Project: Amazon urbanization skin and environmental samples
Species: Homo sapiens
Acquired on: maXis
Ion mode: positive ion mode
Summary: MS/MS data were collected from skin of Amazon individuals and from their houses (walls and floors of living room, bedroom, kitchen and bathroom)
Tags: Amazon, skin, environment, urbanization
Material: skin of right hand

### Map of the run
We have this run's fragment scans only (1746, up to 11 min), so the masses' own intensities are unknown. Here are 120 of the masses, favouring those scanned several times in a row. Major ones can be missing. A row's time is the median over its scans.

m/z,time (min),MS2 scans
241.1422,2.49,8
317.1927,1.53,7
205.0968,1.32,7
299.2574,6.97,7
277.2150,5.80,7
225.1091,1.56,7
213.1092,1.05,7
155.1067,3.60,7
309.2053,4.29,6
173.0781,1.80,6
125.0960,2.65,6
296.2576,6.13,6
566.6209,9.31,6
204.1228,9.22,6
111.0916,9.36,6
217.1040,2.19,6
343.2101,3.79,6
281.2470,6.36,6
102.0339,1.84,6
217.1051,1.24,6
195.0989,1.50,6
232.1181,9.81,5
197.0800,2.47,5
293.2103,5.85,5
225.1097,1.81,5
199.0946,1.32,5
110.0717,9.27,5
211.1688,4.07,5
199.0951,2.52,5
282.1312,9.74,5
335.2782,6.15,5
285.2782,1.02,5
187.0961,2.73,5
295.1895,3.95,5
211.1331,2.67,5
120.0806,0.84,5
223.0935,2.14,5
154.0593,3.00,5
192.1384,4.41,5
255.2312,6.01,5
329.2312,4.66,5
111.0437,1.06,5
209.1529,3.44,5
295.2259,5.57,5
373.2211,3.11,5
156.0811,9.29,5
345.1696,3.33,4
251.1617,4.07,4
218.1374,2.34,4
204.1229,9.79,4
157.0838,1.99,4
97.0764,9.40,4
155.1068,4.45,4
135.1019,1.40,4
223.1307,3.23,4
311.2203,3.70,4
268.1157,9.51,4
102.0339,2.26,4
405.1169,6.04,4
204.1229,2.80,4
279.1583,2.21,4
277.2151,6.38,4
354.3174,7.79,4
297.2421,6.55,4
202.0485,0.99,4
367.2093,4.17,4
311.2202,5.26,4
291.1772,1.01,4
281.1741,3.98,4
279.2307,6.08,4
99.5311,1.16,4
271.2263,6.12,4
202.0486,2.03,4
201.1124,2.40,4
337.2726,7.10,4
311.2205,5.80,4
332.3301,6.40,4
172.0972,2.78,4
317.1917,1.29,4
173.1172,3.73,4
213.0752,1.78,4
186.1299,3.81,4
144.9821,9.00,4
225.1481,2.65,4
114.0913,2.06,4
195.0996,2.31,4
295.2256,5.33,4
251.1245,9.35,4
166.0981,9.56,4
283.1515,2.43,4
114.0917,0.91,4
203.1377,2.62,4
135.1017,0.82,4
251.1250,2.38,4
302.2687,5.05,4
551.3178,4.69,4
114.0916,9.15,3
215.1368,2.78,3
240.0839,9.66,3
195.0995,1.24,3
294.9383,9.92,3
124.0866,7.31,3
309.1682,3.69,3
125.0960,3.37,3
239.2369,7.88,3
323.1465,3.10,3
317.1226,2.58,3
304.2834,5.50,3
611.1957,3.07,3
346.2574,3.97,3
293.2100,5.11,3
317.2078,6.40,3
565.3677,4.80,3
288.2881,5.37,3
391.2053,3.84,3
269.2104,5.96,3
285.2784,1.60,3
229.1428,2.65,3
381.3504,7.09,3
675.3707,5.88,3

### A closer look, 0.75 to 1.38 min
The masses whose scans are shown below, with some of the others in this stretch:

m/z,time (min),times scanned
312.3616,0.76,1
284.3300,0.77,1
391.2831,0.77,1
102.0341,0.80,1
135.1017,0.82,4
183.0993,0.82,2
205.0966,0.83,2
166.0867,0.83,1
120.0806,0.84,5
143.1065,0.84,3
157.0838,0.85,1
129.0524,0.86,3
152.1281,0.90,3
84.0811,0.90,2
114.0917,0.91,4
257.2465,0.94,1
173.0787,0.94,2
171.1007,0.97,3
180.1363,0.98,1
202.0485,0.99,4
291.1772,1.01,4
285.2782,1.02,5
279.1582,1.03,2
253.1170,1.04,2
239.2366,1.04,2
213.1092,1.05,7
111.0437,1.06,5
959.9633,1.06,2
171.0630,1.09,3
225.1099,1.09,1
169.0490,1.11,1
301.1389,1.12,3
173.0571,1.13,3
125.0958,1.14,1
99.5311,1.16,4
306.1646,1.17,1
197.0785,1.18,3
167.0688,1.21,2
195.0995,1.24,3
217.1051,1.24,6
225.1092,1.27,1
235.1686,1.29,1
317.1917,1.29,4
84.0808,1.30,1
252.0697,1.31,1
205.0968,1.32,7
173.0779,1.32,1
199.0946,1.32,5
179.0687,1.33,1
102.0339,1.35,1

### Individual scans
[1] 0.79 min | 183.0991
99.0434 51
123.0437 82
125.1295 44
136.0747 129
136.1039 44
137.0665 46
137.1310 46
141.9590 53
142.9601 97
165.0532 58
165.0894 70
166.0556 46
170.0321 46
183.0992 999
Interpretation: Neutral losses: H2O to 165.0894.

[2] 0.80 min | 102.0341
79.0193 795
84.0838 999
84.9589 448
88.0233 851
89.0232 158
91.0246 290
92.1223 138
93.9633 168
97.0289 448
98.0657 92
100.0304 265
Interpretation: No annotation.

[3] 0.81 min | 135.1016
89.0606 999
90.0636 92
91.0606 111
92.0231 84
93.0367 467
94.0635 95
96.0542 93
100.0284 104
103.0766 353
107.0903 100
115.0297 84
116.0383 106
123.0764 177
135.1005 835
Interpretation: Ion C6H15O3+, likely [M+H]+ of C6H14O3; structure open.

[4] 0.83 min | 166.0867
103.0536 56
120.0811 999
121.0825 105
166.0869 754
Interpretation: Ion C9H12NO2+, likely [M+H]+ of C9H11NO2; structure open. A better scan would help confirm this.
Peak assignments: 103.0536 C8H7+ loss of CH5NO2 | 120.0811 C8H10N+ loss of CH2O2 | 166.0869 C9H12NO2+ precursor
Structure candidates, most likely first: Phenylalanine, NC(Cc1ccccc1)C(=O)O as [M+H]+, p=0.19 | Cinnamic acid, O=C(O)C=Cc1ccccc1 as [M+NH4]+, p=0.03 | not listed, p=0.78

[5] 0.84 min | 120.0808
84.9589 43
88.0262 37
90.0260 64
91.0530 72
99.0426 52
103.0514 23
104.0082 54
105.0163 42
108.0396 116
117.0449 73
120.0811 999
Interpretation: Ion formula probably C8H10N+.

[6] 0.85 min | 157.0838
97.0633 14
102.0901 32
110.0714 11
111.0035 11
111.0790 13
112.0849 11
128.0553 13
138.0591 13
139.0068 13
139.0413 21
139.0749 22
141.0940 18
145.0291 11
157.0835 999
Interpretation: Appears at about the same time as scan 3, and together they fit one molecule, C6H14O3, as [M+H]+ there and [M+Na]+ here. The ion is then C6H14NaO3+.

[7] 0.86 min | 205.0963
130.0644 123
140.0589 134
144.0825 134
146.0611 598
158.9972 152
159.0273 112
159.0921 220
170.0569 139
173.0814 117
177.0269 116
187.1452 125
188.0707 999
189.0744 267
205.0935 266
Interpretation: Ion formula probably C11H13N2O2+.

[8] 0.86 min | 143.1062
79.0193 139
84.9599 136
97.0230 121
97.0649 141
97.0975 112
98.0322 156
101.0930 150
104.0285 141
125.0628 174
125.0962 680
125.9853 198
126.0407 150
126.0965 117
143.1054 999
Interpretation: Composition C8H15O2+; not identified further.

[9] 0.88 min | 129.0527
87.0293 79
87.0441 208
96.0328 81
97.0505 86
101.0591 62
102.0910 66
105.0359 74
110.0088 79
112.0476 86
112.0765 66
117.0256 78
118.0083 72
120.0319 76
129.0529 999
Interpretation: [M+Na]+ of C4H10O3, probably Diethylene glycol, OCCOCCO.

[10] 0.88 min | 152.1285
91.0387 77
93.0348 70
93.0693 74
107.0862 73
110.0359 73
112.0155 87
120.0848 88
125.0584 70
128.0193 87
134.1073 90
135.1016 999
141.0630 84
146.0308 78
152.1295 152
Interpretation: Elutes with scan 3, and together they fit one molecule, C6H14O3, as [M+H]+ there and [M+NH4]+ here. The ion is then C6H18NO3+.
Peak assignments: 135.1016 C6H15O3+ loss of NH3 | 152.1295 C6H18NO3+ precursor

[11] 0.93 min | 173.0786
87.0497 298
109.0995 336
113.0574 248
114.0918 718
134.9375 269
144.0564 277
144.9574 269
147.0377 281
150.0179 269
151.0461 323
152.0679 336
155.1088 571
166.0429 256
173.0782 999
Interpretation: Neutral losses: C2H4O2 to 113.0574.

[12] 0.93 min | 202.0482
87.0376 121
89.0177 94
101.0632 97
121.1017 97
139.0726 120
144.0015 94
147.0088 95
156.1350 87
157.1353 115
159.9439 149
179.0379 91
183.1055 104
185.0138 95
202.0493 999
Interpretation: No annotation.

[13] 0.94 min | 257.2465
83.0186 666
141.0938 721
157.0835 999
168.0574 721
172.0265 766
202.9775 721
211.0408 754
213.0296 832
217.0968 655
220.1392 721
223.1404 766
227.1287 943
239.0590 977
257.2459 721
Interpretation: Ion formula probably C16H33O2+. A better scan would help confirm this. Much of the strong signal is not assigned to this ion.

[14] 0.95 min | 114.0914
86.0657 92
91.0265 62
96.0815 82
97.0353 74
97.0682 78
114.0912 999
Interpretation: Ion C6H12NO+, likely [M+H]+ of C6H11NO; structure open.

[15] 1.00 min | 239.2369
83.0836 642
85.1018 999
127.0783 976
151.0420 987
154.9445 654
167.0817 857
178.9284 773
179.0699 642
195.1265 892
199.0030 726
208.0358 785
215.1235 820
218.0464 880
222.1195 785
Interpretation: Ion formula probably C16H31O+. Much of the strong signal is not assigned to this ion.

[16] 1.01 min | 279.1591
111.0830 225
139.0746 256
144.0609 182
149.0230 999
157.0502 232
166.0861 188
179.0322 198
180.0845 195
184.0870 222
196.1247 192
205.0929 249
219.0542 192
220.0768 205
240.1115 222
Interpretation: Ion C16H23O4+, likely [M+H]+ of C16H22O4; structure open. Much of the strong signal is not assigned to this ion.

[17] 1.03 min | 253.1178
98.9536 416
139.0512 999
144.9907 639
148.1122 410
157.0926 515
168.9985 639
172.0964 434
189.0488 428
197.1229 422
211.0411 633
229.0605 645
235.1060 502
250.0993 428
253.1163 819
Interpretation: Ion formula probably C12H17N2O4+. Much of the strong signal is not assigned to this ion.

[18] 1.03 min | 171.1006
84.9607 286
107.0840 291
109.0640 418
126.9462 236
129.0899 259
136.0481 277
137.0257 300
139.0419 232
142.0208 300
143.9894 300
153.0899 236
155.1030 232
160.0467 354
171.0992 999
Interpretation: Neutral losses: H2O to 153.0899, C2H2O to 129.0899, CH2O2 + H2O to 107.0840.

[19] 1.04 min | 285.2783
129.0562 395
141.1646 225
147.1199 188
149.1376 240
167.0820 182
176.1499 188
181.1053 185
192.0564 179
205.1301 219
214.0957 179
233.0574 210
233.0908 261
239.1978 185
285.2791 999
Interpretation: Ion formula probably C18H37O2+. Much of the strong signal is not assigned to this ion.

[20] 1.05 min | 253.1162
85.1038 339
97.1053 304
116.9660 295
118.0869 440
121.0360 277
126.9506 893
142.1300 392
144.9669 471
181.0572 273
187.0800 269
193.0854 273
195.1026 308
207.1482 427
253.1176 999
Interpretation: Small ions: 118.0869 C5H12NO2+.

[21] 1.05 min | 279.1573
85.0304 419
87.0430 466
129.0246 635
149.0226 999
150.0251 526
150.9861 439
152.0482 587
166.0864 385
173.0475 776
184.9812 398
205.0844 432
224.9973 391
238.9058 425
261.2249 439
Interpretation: Ion formula probably C16H23O4+. A better scan would help confirm this. Much of the strong signal is not assigned to this ion.

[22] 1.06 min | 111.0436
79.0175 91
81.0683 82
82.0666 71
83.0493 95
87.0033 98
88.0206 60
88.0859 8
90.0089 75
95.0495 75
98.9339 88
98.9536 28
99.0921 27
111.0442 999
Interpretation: Ion formula probably C6H7O2+. A better scan would help confirm this.

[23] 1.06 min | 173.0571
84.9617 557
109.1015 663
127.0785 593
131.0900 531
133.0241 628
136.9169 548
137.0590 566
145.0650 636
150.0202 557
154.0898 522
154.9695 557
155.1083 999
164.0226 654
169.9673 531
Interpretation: No confident match or formula.

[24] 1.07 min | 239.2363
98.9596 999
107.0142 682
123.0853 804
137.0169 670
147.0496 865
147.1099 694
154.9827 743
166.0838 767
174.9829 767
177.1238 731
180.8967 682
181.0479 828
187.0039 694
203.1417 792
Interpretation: Ion formula probably C16H31O+. A better scan would help confirm this. Much of the strong signal is not assigned to this ion.

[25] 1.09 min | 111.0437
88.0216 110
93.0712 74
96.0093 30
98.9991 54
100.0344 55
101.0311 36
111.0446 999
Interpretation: Ion formula probably C6H7O2+. A better scan would help confirm this.

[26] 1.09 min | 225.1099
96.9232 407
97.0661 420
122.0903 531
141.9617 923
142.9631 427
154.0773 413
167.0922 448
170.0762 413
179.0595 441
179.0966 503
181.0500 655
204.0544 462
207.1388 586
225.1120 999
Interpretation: No confident match or formula.

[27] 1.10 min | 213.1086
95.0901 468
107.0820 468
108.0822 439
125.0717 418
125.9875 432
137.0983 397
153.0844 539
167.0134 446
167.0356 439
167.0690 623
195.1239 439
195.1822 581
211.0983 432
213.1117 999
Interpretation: No confident match or formula.

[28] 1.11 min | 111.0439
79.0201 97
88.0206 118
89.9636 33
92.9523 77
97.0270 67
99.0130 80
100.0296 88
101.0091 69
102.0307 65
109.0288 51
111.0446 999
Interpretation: Ion formula probably C6H7O2+. A better scan would help confirm this.

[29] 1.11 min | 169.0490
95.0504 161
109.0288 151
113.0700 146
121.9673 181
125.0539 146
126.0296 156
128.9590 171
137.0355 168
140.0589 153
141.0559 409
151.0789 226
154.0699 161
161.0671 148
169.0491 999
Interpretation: Ion formula probably C8H9O4+. Much of the strong signal is not assigned to this ion.

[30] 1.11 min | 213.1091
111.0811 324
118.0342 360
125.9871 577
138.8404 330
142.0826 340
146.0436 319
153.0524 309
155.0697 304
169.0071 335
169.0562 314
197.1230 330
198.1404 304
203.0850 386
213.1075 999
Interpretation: No annotation.

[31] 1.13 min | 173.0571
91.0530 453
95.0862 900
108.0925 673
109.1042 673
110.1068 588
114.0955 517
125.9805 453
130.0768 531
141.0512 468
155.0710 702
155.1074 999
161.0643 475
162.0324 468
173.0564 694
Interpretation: Unknown.

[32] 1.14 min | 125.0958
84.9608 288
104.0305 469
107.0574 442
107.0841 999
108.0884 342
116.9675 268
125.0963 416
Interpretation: Ion formula probably C8H13O+. A better scan would help confirm this.

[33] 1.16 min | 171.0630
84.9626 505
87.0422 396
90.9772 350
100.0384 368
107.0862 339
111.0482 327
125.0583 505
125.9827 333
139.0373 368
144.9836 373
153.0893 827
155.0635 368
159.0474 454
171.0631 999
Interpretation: Ion formula probably C6H12NaO4+. The call may need more than this one scan. Much of the strong signal is not assigned to this ion.

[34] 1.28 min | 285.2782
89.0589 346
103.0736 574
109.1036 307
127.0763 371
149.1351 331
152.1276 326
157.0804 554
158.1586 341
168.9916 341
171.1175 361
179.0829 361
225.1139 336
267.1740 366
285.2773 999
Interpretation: Ion formula probably C18H37O2+. Much of the strong signal is not assigned to this ion.

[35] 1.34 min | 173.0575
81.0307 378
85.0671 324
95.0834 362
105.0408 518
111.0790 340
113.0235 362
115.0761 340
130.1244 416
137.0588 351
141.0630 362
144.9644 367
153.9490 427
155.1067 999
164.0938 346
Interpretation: Ion formula probably C6H14KO3+. Another ion of the same compound would help confirm this. Much of the strong signal is not assigned to this ion.

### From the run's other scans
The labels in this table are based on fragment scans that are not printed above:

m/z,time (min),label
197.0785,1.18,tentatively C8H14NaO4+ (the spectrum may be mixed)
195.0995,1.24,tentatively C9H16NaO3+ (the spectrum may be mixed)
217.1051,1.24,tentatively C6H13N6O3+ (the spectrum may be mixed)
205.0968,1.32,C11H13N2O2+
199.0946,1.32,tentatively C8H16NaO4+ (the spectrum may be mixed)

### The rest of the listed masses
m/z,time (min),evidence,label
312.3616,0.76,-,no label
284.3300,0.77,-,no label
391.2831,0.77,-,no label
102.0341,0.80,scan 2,no label
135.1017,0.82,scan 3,probably C6H14O3 [M+H]+
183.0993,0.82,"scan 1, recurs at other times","no label (perhaps background, or a peak's tail)"
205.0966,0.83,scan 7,tentatively C11H13N2O2+
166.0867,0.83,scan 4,probably C9H11NO2 [M+H]+
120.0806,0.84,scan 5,tentatively C8H10N+
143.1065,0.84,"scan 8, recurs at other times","probably C8H15O2+ (perhaps background, or a peak's tail)"
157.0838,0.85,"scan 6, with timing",probably [M+Na]+ of the molecule that gives 135.1017 (C6H14O3)
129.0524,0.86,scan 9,"likely Diethylene glycol, C4H10O3 [M+Na]+, usually a lab contaminant"
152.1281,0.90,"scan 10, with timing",probably [M+NH4]+ of the molecule that gives 135.1017 (C6H14O3)
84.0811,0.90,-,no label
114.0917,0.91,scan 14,probably C6H11NO [M+H]+
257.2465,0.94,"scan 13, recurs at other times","tentatively C16H33O2+ (the spectrum may be mixed) (perhaps background, or a peak's tail)"
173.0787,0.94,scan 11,no label
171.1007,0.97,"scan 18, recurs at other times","no label (perhaps background, or a peak's tail)"
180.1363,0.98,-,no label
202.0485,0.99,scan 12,no label
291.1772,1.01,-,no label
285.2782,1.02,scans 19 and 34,tentatively C18H37O2+ (the spectrum may be mixed)
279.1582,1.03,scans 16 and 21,probably C16H22O4 [M+H]+ (the spectrum may be mixed)
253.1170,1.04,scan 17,tentatively C12H17N2O4+ (the spectrum may be mixed)
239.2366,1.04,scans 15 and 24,tentatively C16H31O+ (the spectrum may be mixed)
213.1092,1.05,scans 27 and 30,no label
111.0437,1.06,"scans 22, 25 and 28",tentatively C6H7O2+
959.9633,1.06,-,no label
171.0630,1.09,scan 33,tentatively C6H12NaO4+ (the spectrum may be mixed)
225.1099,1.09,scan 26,no label
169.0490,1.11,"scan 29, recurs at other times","tentatively C8H9O4+ (the spectrum may be mixed) (perhaps background, or a peak's tail)"
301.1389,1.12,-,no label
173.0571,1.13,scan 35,tentatively C6H14KO3+ (the spectrum may be mixed)
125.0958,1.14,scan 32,tentatively C8H13O+
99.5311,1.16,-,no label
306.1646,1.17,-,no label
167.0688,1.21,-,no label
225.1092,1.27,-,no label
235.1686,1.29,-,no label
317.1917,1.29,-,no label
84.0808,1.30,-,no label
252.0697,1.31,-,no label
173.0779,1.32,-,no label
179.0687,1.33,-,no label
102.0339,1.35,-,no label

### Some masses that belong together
- At 0.82 min, 3 masses probably come from one molecule, C6H14O3: 135.1017 [M+H]+, 157.0838 [M+Na]+ and 152.1281 [M+NH4]+.